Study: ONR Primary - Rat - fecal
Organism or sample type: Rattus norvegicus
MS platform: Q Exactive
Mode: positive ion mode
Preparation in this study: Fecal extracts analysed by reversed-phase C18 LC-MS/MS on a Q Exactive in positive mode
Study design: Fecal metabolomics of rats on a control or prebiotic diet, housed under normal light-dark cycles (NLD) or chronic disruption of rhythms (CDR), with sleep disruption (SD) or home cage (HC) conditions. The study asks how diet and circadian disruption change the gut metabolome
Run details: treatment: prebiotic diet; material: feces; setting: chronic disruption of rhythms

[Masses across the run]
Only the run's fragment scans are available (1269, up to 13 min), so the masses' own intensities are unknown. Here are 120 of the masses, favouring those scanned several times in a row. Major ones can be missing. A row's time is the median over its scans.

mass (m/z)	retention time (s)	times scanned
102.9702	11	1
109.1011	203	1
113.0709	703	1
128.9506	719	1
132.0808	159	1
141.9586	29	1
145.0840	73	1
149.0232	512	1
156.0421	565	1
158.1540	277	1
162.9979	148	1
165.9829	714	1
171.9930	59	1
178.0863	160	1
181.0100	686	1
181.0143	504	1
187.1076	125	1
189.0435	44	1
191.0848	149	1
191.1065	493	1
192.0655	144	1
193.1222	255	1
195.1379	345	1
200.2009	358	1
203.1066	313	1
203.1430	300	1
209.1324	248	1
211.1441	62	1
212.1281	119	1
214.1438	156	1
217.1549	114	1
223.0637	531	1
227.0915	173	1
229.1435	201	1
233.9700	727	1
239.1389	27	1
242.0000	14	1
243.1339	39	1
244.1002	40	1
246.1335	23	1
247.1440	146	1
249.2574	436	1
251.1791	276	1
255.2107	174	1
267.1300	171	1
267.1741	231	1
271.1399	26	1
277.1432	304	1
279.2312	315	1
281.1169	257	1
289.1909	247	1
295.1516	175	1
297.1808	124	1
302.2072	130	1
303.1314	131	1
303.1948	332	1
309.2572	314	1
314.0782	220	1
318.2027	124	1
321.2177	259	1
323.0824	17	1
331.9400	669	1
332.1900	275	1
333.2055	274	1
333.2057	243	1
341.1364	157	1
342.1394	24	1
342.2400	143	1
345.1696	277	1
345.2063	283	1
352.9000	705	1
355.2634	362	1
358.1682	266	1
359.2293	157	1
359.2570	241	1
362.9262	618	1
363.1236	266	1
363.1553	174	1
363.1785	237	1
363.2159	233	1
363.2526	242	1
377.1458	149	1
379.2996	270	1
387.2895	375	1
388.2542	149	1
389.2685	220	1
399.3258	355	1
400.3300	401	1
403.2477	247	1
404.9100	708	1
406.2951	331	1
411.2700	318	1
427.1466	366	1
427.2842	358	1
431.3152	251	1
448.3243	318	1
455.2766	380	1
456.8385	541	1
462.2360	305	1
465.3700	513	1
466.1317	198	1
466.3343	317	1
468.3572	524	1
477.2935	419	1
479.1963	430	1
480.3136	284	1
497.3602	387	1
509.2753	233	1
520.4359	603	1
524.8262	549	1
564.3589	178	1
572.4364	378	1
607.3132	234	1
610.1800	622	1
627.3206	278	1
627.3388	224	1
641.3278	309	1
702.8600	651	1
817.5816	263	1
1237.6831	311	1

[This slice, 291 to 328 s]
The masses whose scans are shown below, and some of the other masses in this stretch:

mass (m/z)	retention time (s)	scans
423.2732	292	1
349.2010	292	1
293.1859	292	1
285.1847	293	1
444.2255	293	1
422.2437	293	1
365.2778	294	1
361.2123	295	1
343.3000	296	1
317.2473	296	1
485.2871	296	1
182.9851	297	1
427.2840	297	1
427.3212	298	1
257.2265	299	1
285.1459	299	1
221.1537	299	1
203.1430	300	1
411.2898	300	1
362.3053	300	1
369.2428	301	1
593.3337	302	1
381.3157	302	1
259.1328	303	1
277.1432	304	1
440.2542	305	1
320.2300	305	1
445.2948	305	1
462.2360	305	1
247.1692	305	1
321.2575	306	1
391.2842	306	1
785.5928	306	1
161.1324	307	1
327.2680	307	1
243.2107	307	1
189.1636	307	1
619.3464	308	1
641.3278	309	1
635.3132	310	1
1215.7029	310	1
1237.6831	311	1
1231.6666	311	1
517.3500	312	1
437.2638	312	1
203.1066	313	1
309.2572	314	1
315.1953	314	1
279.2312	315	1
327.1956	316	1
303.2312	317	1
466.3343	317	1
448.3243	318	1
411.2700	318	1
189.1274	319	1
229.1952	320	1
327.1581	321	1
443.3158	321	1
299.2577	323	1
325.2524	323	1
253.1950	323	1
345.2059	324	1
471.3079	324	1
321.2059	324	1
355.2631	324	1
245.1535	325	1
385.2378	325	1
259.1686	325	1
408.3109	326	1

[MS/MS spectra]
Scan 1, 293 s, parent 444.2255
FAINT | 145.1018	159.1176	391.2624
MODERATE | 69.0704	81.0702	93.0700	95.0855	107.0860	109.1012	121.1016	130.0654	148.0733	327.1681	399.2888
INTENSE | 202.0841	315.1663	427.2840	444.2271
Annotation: Ion formula probably C25H31N3NaO3+. A better scan would help confirm this. Confidence 0.87.
Peak assignments:
69.0704 = C5H9+
81.0702 = C6H9+
93.0700 = C7H9+
95.0855 = C7H11+
107.0860 = C8H11+
109.1012 = C8H13+
121.1016 = C9H13+
130.0654 = C9H8N+
145.1018 = C11H13+
148.0733 = C7H11NNaO+
159.1176 = C12H15+
202.0841 = C10H13NNaO2+
327.1681 = C17H24N2NaO3+
444.2271 = precursor

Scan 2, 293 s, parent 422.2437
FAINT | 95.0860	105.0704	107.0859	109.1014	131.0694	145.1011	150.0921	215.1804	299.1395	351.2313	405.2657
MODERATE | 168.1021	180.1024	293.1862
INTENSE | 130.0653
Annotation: Likely formula C25H31N3O3 ([M+H]+, ion C25H32N3O3+). Confidence 0.87.
Peak assignments:
130.0653 = C9H8N+
168.1021 = C9H14NO2+
180.1024 = C10H14NO2+
293.1862 = C16H25N2O3+
299.1395 = C17H19N2O3+

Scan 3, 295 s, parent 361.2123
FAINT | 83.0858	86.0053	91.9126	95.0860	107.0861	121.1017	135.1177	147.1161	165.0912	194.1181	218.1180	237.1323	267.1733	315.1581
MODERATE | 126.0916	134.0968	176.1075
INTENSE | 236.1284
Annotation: Candidate ion formulas, none certain: C20H29N2O4+, score 0.85. The first would be C20H28N2O4 as [M+H]+. Assuming C20H29N2O4+: assigned product ions: 236.1284 C13H18NO3+, 218.1180 C13H16NO2+, 194.1181 C11H16NO2+, 176.1075 C11H14NO+, 165.0912 C10H13O2+, 134.0968 C9H12N+, 126.0916 C7H12NO+, 95.0860 C7H11+, 83.0858 C6H11+. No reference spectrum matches.

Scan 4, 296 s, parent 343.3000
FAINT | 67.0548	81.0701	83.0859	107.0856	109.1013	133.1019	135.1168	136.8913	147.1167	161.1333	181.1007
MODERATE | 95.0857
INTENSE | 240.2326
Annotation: Small ions: 161.1333 C12H17+, 147.1167 C11H15+, 135.1168 C10H15+, 133.1019 C10H13+, 109.1013 C8H13+, 107.0856 C8H11+, 95.0857 C7H11+, 83.0859 C6H11+, 81.0701 C6H9+, 67.0548 C5H7+. No confident formula. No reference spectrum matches.

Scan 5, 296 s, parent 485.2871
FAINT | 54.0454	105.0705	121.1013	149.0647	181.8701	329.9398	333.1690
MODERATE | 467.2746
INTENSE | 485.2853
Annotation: Ion formula C27H42NaO6+; adduct and structure open. A better scan would help confirm this.

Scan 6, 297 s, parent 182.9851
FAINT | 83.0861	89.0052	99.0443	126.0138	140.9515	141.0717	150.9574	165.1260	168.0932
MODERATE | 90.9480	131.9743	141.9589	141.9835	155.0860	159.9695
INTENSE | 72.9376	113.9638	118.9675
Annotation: Reads as inorganic or metal-containing ion. Confidence 0.80.

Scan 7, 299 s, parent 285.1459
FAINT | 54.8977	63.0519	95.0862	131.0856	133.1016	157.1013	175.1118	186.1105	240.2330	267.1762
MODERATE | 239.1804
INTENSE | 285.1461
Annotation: Ion formula C16H22NaO3+; adduct and structure open. Another ion of the same compound would help confirm this.

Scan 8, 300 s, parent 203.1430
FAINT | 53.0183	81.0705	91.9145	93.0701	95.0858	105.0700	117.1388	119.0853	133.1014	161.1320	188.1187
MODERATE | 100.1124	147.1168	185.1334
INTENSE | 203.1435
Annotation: Ion formula C14H19O+; adduct and structure open. Confidence 0.94.
Structure candidates for C14H18O [M+H]+, most likely first:
0.10 4-propan-2-ylidenetricyclo[5.3.1.01,5]undec-8-en-11-one, CC(C)=C1CCC23CC=CC(CC12)C3=O
0.05 9-methyl-6-prop-1-en-2-ylspiro[4.5]deca-2,8-dien-10-one, C=C(C)C1CC=C(C)C(=O)C12CC=CC2
0.85 other
Peak assignments:
81.0705 = C6H9+
93.0701 = C7H9+
95.0858 = C7H11+
105.0700 = C8H9+ loss of C6H10O
119.0853 = C9H11+ loss of C5H8O
133.1014 = C10H13+ loss of C4H6O
147.1168 = C11H15+ loss of C3H4O
161.1320 = C12H17+ loss of C2H2O
185.1334 = C14H17+ loss of H2O
203.1435 = precursor

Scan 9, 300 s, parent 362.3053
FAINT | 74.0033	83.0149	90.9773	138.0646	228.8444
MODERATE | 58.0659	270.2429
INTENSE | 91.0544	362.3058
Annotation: Likely C[N+](C)(CCCCCCCCCCCCCC(=O)O)Cc1ccccc1 or a close isomer (C23H40NO2, [M]+). Confidence 0.76. Likely class: Benzene and substituted derivatives.
Peak assignments:
58.0659 = C3H8N+
91.0544 = C7H7+
270.2429 = C16H32NO2+ loss of C7H8
362.3058 = precursor

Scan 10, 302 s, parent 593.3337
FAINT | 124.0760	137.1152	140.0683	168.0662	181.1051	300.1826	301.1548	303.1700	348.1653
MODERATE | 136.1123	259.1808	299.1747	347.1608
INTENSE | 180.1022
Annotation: Tentatively Urobilinogen, CCC1=C(C)C(Cc2[nH]c(Cc3[nH]c(CC4NC(=O)C(C)=C4CC)c(C)c3CCC(=O)O)c(CCC(=O)O)c2C)NC1=O (C33H44N4O6, [M+H]+). Confidence 0.61. Likely class: Tetrapyrroles and derivatives.
Structure candidates for C33H44N4O6 [M+H]+, most likely first:
0.61 Urobilinogen, CCC1=C(C)C(Cc2[nH]c(Cc3[nH]c(CC4NC(=O)C(C)=C4CC)c(C)c3CCC(=O)O)c(CCC(=O)O)c2C)NC1=O
0.08 CCC1=C(C)C(Cc2[nH]c(Cc3[nH]c(CC4NC(=O)C(CC)=C4C)c(C)c3CCC(=O)O)c(CCC(=O)O)c2C)NC1=O
0.31 other
Peak assignments:
124.0760 = C7H10NO+
136.1123 = C9H14N+
168.0662 = C8H10NO3+
180.1022 = C10H14NO2+
259.1808 = C16H23N2O+
299.1747 = C18H23N2O2+
301.1548 = C17H21N2O3+
303.1700 = C17H23N2O3+
347.1608 = C18H23N2O5+

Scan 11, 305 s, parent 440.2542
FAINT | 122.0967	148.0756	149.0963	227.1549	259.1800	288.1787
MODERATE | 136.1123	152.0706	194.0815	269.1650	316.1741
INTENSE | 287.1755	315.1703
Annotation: Candidate ion formulas, none certain: C25H34N3O4+, score 0.75. The first would be C25H33N3O4 as [M+H]+. Assuming C25H34N3O4+: assigned product ions: 315.1703 C18H23N2O3+, 287.1755 C17H23N2O2+, 269.1650 C17H21N2O+, 227.1549 C15H19N2+, 194.0815 C10H12NO3+, 152.0706 C8H10NO2+, 149.0963 C10H13O+, 136.1123 C9H14N+, 122.0967 C8H12N+. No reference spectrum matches.

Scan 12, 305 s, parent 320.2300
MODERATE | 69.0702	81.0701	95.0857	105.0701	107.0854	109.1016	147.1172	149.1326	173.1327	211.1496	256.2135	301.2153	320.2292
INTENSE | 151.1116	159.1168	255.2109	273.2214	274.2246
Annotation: Likely formula C20H30O3 ([M+H]+, ion C20H31O3+). What was isolated is the M+1 isotope of that ion. Confidence 0.79.

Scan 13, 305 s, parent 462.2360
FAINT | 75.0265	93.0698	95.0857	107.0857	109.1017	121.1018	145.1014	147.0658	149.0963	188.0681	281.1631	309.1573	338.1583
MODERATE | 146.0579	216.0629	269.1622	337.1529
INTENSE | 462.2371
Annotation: Small ions: 149.0963 C10H13O+, 145.1014 C11H13+, 121.1018 C9H13+, 109.1017 C8H13+, 107.0857 C8H11+, 95.0857 C7H11+, 93.0698 C7H9+. No confident formula. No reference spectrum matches.

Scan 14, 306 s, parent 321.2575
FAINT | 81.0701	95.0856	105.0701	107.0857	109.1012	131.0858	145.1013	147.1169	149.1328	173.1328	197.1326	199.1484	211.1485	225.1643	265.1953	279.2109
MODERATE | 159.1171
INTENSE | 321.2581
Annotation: Ion formula probably C24H33+. A better scan would help confirm this. Confidence 0.85.
Structure candidates for C24H36O2 [M+H-2H2O]+, most likely first:
0.26 CC12CCC(O)CC1=CC(O)C1C2CCC2(C)C(C3=CCCC3)CCC12
0.05 CC#CC(C)(O)C1CCC2C3CC=C4CC(O)CCC4(C)C3CCC21C
0.05 CC12CCC(C3=CCCC3)CC1=CC(O)C1C2CCC2(C)C(O)CCC12
0.03 C=CCC1(O)CC2C3CC=C4CC(O)CCC4(C)C3CCC2(C)C1=CC
0.61 other
Peak assignments:
81.0701 = C6H9+
95.0856 = C7H11+
105.0701 = C8H9+
107.0857 = C8H11+
109.1012 = C8H13+
131.0858 = C10H11+
145.1013 = C11H13+
147.1169 = C11H15+
149.1328 = C11H17+
159.1171 = C12H15+
173.1328 = C13H17+
197.1326 = C15H17+
199.1484 = C15H19+
211.1485 = C16H19+
225.1643 = C17H21+ loss of C7H12
265.1953 = C20H25+ loss of C4H8
279.2109 = C21H27+ loss of C3H6
321.2581 = precursor

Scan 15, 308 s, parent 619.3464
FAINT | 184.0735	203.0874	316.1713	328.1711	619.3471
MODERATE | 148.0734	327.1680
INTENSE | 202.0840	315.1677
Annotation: [M+Na]+ of C33H48N4O6, probably Stercobilinogen, CCC1C(=O)NC(Cc2[nH]c(Cc3[nH]c(CC4NC(=O)C(C)C4CC)c(C)c3CCC(=O)O)c(CCC(=O)O)c2C)C1C. Confidence 0.77.
Structure candidates for C33H48N4O6 [M+Na]+, most likely first:
0.77 Stercobilinogen, CCC1C(=O)NC(Cc2[nH]c(Cc3[nH]c(CC4NC(=O)C(C)C4CC)c(C)c3CCC(=O)O)c(CCC(=O)O)c2C)C1C
0.23 other
Peak assignments:
148.0734 = C7H11NNaO+
202.0840 = C10H13NNaO2+
619.3471 = precursor

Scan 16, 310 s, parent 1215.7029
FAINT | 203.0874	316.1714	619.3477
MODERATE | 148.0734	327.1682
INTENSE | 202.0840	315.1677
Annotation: Comes out with scan 15, and together they fit one molecule, C33H48N4O6, as [M+Na]+ there and [2M+Na]+ here. That would make the ion C66H96N8NaO12+.
Peak assignments:
148.0734 = C7H11NNaO+

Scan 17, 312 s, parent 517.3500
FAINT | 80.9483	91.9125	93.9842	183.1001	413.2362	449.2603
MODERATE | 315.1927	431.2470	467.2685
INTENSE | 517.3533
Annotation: Ion formula probably C29H50NaO6+. A better scan would help confirm this.

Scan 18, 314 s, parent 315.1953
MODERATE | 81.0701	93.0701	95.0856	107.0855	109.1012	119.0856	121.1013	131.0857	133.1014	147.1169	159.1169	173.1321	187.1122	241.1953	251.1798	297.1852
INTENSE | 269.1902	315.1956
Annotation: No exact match. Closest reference: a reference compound, C=C1CCC2C(C)(C(=O)O)CCCC2(C)C1CCC(=CCO)CO ([M+H-H2O]+ 319.2268), shifted by -4.0313 (-H4). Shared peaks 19, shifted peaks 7. That gives C20H27O3+. The link is tentative.
Peak assignments:
81.0701 = C6H9+
93.0701 = C7H9+
95.0856 = C7H11+
107.0855 = C8H11+
109.1012 = C8H13+
119.0856 = C9H11+
121.1013 = C9H13+
131.0857 = C10H11+
133.1014 = C10H13+
147.1169 = C11H15+
159.1169 = C12H15+
173.1321 = C13H17+
187.1122 = C13H15O+
251.1798 = C19H23+ loss of CH2O2 + H2O
269.1902 = C19H25O+ loss of CH2O2
297.1852 = C20H25O2+ loss of H2O
315.1956 = precursor

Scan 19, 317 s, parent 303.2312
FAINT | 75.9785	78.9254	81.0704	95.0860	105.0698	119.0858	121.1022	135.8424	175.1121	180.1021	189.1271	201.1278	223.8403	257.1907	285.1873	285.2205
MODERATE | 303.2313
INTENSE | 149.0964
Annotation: Ion formula C20H31O2+; adduct and structure open. Confidence 0.99.
Peak assignments:
81.0704 = C6H9+
95.0860 = C7H11+
105.0698 = C8H9+
119.0858 = C9H11+
121.1022 = C9H13+
149.0964 = C10H13O+
175.1121 = C12H15O+
189.1271 = C13H17O+
201.1278 = C14H17O+
257.1907 = C18H25O+ loss of C2H6O
285.2205 = C20H29O+ loss of H2O
303.2313 = precursor

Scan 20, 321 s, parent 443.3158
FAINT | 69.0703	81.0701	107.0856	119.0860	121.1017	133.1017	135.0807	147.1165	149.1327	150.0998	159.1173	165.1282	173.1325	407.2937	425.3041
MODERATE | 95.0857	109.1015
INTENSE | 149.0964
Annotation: Ion formula C28H43O4+; adduct and structure open. Confidence 0.99.
Peak assignments:
69.0703 = C5H9+
81.0701 = C6H9+
95.0857 = C7H11+
107.0856 = C8H11+
109.1015 = C8H13+
119.0860 = C9H11+
121.1017 = C9H13+
133.1017 = C10H13+
135.0807 = C9H11O+
147.1165 = C11H15+
149.0964 = C10H13O+
149.1327 = C11H17+
159.1173 = C12H15+
165.1282 = C11H17O+
173.1325 = C13H17+
407.2937 = C28H39O2+ loss of 2 H2O
425.3041 = C28H41O3+ loss of H2O

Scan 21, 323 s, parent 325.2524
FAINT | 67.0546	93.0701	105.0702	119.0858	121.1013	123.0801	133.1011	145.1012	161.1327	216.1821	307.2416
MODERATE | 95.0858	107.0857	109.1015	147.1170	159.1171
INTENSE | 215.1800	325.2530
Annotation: Ion formula C23H33O+; adduct and structure open. Confidence 0.99.
Peak assignments:
67.0546 = C5H7+
93.0701 = C7H9+
95.0858 = C7H11+
105.0702 = C8H9+
107.0857 = C8H11+
109.1015 = C8H13+
119.0858 = C9H11+
121.1013 = C9H13+
123.0801 = C8H11O+
133.1011 = C10H13+
145.1012 = C11H13+
147.1170 = C11H15+
159.1171 = C12H15+
161.1327 = C12H17+
215.1800 = C16H23+
307.2416 = C23H31+ loss of H2O
325.2530 = precursor

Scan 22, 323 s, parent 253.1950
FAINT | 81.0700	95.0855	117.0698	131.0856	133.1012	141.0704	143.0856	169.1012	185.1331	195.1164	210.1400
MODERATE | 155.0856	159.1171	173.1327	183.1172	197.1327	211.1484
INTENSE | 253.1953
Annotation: Ion formula C19H25+; adduct and structure open. Possibly formed in the source. Confidence 1.00.
Peak assignments:
81.0700 = C6H9+
95.0855 = C7H11+
117.0698 = C9H9+
131.0856 = C10H11+
133.1012 = C10H13+
141.0704 = C11H9+
143.0856 = C11H11+
155.0856 = C12H11+ loss of C7H14
159.1171 = C12H15+ loss of C7H10
169.1012 = C13H13+ loss of C6H12
173.1327 = C13H17+ loss of C6H8
183.1172 = C14H15+ loss of C5H10
185.1331 = C14H17+ loss of C5H8
195.1164 = C15H15+ loss of C4H10
197.1327 = C15H17+ loss of C4H8
210.1400 = C16H18+•
211.1484 = C16H19+ loss of C3H6
253.1953 = precursor

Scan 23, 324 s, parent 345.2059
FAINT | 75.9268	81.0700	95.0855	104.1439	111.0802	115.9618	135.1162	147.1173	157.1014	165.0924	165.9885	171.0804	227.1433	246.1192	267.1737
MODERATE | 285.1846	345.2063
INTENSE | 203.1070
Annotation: Likely formula C21H28O4 ([M+H]+, ion C21H29O4+). Confidence 0.95. Likely class: Prenol lipids.
Structure candidates for C21H28O4 [M+H]+, most likely first:
0.38 Methyl 15-hydroxy-7-oxodehydroabietate, COC(=O)C1(C)CCCC2(C)c3ccc(C(C)(C)O)cc3C(=O)CC12
0.27 COC(=O)C1(C)CCCC2(C)c3cc(OC)c(C(C)=O)cc3CCC12
0.05 COC(=O)C1(C)CCCC2(C)c3cc(O)c(C(C)C)cc3C(=O)CC12
0.30 other
Peak assignments:
81.0700 = C6H9+
171.0804 = C12H11O+
203.1070 = C13H15O2+
227.1433 = C16H19O+
267.1737 = C19H23O+ loss of C2H6O3
285.1846 = C19H25O2+ loss of C2H4O2
345.2063 = precursor

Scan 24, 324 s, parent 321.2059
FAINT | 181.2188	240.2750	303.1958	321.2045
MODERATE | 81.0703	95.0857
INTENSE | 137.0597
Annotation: Ion formula C19H29O4+; adduct and structure open. Confidence 0.97.
Structure candidates for C19H28O4 [M+H]+, most likely first:
0.17 Gingerdione, CCCCCCCC(=O)CC(=O)CCc1ccc(O)c(OC)c1
0.05 COc1cc(CC(O)C(=O)CC(C)CCC=C(C)C)ccc1O
0.78 other
Peak assignments:
81.0703 = C6H9+
95.0857 = C7H11+
137.0597 = C8H9O2+
303.1958 = C19H27O3+ loss of H2O
321.2045 = precursor

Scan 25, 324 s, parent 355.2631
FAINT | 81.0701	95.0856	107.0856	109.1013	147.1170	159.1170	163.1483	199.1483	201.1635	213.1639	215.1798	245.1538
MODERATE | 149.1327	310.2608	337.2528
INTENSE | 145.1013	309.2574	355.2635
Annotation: Ion formula C24H35O2+; adduct and structure open. Confidence 1.00. Likely class: Steroids and steroid derivatives.
Peak assignments:
81.0701 = C6H9+
95.0856 = C7H11+
107.0856 = C8H11+
109.1013 = C8H13+
145.1013 = C11H13+
147.1170 = C11H15+
149.1327 = C11H17+
159.1170 = C12H15+
163.1483 = C12H19+
199.1483 = C15H19+
201.1635 = C15H21+
213.1639 = C16H21+
215.1798 = C16H23+
245.1538 = C16H21O2+
309.2574 = C23H33+ loss of CH2O2
337.2528 = C24H33O+ loss of H2O
355.2635 = precursor

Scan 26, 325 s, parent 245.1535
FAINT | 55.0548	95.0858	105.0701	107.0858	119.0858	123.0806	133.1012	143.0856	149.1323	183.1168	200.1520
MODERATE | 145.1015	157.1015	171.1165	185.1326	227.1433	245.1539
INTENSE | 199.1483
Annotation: Ion formula C16H21O2+; adduct and structure open. Confidence 1.00.
Peak assignments:
95.0858 = C7H11+
119.0858 = C9H11+
123.0806 = C8H11O+
143.0856 = C11H11+
145.1015 = C11H13+
157.1015 = C12H13+ loss of C4H8O2
171.1165 = C13H15+ loss of C3H6O2
185.1326 = C14H17+ loss of C2H4O2
199.1483 = C15H19+ loss of CH2O2
227.1433 = C16H19O+ loss of H2O
245.1539 = precursor

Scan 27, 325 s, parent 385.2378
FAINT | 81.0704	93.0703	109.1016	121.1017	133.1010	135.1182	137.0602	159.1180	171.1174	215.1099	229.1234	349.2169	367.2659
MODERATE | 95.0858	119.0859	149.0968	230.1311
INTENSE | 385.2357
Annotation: Ion formula probably C24H33O4+. Confidence 0.85.
Peak assignments:
81.0704 = C6H9+
93.0703 = C7H9+
95.0858 = C7H11+
109.1016 = C8H13+
119.0859 = C9H11+
121.1017 = C9H13+
133.1010 = C10H13+
137.0602 = C8H9O2+
149.0968 = C10H13O+
171.1174 = C13H15+
229.1234 = C15H17O2+
230.1311 = C15H18O2+•
349.2169 = C24H29O2+ loss of 2 H2O
385.2357 = precursor

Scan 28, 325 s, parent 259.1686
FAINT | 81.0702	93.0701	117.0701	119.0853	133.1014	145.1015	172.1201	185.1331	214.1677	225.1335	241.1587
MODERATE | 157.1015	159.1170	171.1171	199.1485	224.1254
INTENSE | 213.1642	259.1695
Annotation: Ion formula C17H23O2+; adduct and structure open. Confidence 1.00.
Structure candidates for C17H22O2 [M+H]+, most likely first:
0.10 C=C1CCC2C(OC(=O)C23CC3C)C2C(=C)CCC12
0.90 other
Peak assignments:
81.0702 = C6H9+
93.0701 = C7H9+
117.0701 = C9H9+
119.0853 = C9H11+
133.1014 = C10H13+
145.1015 = C11H13+
157.1015 = C12H13+
159.1170 = C12H15+
171.1171 = C13H15+ loss of C4H8O2
185.1331 = C14H17+ loss of C3H6O2
199.1485 = C15H19+ loss of C2H4O2
213.1642 = C16H21+ loss of CH2O2
241.1587 = C17H21O+ loss of H2O
259.1695 = precursor

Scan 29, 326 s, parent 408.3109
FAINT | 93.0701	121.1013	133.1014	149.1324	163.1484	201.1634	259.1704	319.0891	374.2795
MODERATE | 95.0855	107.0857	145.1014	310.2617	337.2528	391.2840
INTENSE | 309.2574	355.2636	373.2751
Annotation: Level 3: C24H38O4 | [M+NH4]+ | 12-Ketolithocholic acid or isomer | CC(CCC(=O)O)C1CCC2C3CCC4CC(O)CCC4(C)C3CC(=O)C12C. Class: Lipids and lipid-like molecules / Steroids and steroid derivatives.
Peak assignments:
107.0857 = C8H11+
309.2574 = C23H33+
337.2528 = C24H33O+
355.2636 = C24H35O2+ loss of 2 H2O + NH3
373.2751 = C24H37O3+ loss of H2O + NH3
391.2840 = C24H39O4+ loss of NH3

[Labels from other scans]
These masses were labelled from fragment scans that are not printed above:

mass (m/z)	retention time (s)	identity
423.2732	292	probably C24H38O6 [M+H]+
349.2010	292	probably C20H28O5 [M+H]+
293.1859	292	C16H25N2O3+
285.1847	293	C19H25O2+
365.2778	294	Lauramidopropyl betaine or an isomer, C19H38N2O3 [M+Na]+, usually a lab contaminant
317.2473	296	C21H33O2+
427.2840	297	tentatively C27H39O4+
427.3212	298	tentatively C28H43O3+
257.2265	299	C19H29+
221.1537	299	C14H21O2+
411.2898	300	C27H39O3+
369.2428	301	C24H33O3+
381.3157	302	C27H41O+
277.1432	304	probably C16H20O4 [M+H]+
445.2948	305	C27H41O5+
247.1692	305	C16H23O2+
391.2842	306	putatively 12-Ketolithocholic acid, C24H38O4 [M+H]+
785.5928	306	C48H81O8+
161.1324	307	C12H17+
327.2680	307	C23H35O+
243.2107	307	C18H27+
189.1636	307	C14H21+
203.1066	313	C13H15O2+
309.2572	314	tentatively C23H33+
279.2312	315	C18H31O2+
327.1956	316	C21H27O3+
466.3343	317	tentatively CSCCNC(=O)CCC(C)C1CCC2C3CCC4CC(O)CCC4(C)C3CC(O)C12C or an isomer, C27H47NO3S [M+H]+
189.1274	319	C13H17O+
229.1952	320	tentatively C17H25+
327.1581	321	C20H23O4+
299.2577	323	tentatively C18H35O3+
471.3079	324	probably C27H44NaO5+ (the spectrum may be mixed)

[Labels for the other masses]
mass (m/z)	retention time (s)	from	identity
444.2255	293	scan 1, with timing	probably [M+Na]+ of the molecule that gives 422.2437 (C25H31N3O3)
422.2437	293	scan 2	probably C25H31N3O3 [M+H]+
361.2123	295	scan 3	no label
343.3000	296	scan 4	no label
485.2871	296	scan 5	probably C27H42NaO6+
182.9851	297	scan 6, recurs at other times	probably an inorganic or metal-containing ion (perhaps background, or a peak's tail)
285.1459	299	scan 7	probably C16H22NaO3+
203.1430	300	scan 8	C14H19O+
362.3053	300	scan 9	likely C[N+](C)(CCCCCCCCCCCCCC(=O)O)Cc1ccccc1 or an isomer, C23H40NO2 [M]+
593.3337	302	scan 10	tentatively Urobilinogen, C33H44N4O6 [M+H]+
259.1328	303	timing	probably [M+H-H2O]+ of the molecule that gives 277.1432 (C16H20O4)
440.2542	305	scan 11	no label
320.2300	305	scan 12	perhaps an isotope peak of C20H31O3+
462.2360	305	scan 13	no label
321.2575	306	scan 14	tentatively C24H33+
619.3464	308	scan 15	likely Stercobilinogen, C33H48N4O6 [M+Na]+
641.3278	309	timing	probably [M+2Na-H]+ of the molecule that gives 619.3464 (likely Stercobilinogen)
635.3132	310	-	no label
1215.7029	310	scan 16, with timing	probably [2M+Na]+ of the molecule that gives 619.3464 (likely Stercobilinogen)
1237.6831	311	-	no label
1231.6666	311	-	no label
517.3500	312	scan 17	tentatively C29H50NaO6+
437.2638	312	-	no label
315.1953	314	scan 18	C20H27O3+
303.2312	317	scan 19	C20H31O2+
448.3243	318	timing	probably [M+H-H2O]+ of the molecule that gives 466.3343 (C27H47NO3S)
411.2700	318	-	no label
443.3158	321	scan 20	C28H43O4+
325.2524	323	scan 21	C23H33O+
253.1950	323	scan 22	C19H25+
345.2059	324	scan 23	probably C21H28O4 [M+H]+
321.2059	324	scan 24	C19H29O4+
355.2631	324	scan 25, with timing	probably [M+H-2H2O]+ of the molecule that gives 408.3109 (tentatively 12-Ketolithocholic acid or an isomer)
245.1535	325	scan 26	C16H21O2+
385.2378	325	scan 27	tentatively C24H33O4+
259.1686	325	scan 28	C17H23O2+
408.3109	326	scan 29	tentatively 12-Ketolithocholic acid or an isomer, C24H38O4 [M+NH4]+

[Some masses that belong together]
- At 293 s, 2 masses probably come from one molecule, C25H31N3O3: 422.2437 [M+H]+ and 444.2255 [M+Na]+.
- At 304 s, 2 masses probably come from one molecule, C16H20O4: 277.1432 [M+H]+ and 259.1328 [M+H-H2O]+.
- At 308 s, 3 masses probably come from one molecule, likely Stercobilinogen (C33H48N4O6): 619.3464 [M+Na]+, 641.3278 [M+2Na-H]+ and 1215.7029 [2M+Na]+.
- At 317 s, 2 masses probably come from one molecule, tentatively CSCCNC(=O)CCC(C)C1CCC2C3CCC4CC(O)CCC4(C)C3CC(O)C12C or an isomer (C27H47NO3S): 466.3343 [M+H]+ and 448.3243 [M+H-H2O]+.
- At 326 s, 2 masses probably come from one molecule, tentatively 12-Ketolithocholic acid or an isomer (C24H38O4): 408.3109 [M+NH4]+ and 355.2631 [M+H-2H2O]+.